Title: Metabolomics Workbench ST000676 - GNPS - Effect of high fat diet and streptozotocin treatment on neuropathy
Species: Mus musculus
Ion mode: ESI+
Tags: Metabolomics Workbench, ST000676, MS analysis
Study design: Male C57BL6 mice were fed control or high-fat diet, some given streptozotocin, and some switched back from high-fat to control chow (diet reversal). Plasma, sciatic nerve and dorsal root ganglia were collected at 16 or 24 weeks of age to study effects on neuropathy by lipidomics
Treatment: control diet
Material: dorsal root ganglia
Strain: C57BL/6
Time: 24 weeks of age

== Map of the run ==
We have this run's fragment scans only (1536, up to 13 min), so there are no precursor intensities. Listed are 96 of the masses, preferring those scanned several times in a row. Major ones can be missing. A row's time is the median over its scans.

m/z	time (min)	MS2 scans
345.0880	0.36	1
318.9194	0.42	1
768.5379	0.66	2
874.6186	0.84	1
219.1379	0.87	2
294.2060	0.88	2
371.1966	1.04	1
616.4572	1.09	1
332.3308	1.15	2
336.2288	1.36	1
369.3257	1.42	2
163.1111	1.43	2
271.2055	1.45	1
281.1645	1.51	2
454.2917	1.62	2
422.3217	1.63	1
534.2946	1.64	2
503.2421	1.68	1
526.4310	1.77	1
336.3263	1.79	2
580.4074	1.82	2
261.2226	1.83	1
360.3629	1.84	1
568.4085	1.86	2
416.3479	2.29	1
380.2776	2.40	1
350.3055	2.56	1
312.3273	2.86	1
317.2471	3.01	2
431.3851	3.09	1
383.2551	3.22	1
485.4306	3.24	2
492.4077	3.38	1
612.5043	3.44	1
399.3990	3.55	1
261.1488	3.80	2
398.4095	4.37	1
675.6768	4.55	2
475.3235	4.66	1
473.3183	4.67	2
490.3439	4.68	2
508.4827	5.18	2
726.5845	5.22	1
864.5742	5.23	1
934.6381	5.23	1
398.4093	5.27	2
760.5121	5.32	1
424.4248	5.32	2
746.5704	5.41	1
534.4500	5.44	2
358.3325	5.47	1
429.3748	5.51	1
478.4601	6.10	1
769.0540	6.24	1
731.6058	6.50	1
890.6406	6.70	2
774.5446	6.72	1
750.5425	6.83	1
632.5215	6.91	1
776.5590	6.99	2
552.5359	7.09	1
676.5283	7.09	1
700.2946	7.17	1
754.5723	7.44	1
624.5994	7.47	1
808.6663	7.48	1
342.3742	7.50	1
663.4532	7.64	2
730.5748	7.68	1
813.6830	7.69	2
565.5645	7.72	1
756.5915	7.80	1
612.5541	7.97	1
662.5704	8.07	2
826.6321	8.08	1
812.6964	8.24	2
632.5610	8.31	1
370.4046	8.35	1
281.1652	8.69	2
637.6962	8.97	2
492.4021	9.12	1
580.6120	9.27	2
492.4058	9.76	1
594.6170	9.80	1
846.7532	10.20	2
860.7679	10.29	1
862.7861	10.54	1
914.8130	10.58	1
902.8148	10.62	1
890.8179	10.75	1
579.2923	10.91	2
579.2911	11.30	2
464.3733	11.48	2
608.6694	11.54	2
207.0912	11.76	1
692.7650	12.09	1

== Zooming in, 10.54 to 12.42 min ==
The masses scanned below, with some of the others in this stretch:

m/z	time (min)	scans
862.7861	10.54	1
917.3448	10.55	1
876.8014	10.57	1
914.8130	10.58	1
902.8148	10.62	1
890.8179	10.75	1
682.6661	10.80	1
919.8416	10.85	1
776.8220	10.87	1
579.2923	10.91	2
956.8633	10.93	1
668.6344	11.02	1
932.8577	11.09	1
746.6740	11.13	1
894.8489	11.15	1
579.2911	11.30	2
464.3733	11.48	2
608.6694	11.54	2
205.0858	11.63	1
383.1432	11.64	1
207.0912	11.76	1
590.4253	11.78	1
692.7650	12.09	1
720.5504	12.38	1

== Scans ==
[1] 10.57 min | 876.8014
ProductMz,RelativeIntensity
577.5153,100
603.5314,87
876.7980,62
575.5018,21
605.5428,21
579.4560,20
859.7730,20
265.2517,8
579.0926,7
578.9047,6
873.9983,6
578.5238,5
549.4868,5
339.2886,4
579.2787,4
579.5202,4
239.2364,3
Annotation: Ion formula C55H106NO6+; adduct and structure open. (p = 0.99).
Annotated peaks: 876.7980 precursor; 859.7730 C55H103O6+ loss of NH3; 603.5314 C39H71O4+; 577.5153 C37H69O4+; 575.5018 C37H67O4+; 549.4868 C35H65O4+; 339.2886 C21H39O3+; 265.2517 C18H33O+

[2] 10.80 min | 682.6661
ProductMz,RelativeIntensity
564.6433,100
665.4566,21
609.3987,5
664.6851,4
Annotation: Formula candidates: C43H88NO4+ 0.39.

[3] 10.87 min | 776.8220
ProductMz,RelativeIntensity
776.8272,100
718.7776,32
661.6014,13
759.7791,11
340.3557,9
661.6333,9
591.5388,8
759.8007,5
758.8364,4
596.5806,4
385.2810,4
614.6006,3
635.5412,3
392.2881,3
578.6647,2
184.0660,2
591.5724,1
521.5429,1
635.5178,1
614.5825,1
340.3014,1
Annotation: Best ion formula, uncertain: C52H106NO2+.

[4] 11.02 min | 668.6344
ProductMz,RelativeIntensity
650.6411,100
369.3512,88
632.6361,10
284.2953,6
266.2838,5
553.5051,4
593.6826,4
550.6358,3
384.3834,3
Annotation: CE 18:1, C45H78O2, [M+NH4]+; cholesteryl ester by its class-specific fragments. The chain is known only by its carbons and double bonds.
Annotated peaks: 369.3512 C27H45+; 284.2953 C18H38NO+; 266.2838 C18H36N+

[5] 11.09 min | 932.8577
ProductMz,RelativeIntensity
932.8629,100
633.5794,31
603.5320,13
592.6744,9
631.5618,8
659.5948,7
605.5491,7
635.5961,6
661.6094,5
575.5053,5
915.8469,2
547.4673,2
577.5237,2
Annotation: Ion formula C59H114NO6+; adduct and structure open. (p = 1.00).
Annotated peaks: 932.8629 precursor; 661.6094 C43H81O4+; 659.5948 C43H79O4+; 635.5961 C41H79O4+; 633.5794 C41H77O4+; 631.5618 C41H75O4+; 605.5491 C39H73O4+; 603.5320 C39H71O4+; 592.6744 C41H86N+; 577.5237 C37H69O4+; 575.5053 C37H67O4+

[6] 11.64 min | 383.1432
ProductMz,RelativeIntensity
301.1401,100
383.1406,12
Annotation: Formula candidates: C17H23N2O8+ 0.14.

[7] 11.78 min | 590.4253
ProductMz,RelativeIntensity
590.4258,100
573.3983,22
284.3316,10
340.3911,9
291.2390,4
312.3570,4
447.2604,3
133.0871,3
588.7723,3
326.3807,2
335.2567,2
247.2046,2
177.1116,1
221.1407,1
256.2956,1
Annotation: Best ion formula, uncertain: C31H60NO9+. The call may need more than this one scan. (p = 0.55).
Annotated peaks: 590.4258 precursor; 573.3983 C31H57O9+ loss of NH3; 447.2604 C22H39O9+ loss of C9H21N; 326.3807 C22H48N+; 284.3316 C19H42N+; 247.2046 C17H27O+

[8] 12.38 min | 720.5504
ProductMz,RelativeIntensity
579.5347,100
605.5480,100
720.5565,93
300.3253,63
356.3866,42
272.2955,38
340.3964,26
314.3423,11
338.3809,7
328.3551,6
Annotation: [M+H]+ of PE 34:0, C39H78NO8P (rule-based lipid annotation).
Annotated peaks: 720.5565 precursor; 579.5347 C37H71O4+ loss of C2H8NO4P; 356.3866 C23H50NO+; 340.3964 C23H50N+; 338.3809 C23H48N+; 328.3551 C21H46NO+; 314.3423 C20H44NO+; 300.3253 C19H42NO+; 272.2955 C17H38NO+

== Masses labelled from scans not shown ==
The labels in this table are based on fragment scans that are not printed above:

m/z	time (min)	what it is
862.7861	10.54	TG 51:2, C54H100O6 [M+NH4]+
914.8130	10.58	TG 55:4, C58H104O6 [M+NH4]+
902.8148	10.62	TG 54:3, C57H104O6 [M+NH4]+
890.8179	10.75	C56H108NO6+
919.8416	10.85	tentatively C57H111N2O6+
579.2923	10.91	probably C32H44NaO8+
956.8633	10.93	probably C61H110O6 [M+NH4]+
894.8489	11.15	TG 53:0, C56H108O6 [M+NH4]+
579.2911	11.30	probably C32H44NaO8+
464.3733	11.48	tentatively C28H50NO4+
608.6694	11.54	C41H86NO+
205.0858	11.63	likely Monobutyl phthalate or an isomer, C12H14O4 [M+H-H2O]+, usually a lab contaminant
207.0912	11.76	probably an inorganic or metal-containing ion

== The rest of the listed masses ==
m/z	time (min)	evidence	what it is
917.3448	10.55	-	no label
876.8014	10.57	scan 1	C55H106NO6+
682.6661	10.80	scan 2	no label
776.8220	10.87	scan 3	tentatively C52H106NO2+
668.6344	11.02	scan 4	CE 18:1, C45H78O2 [M+NH4]+
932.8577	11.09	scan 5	C59H114NO6+
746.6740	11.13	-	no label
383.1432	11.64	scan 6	no label
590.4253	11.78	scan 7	tentatively C31H60NO9+
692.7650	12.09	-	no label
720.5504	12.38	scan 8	PE 34:0, C39H78NO8P [M+H]+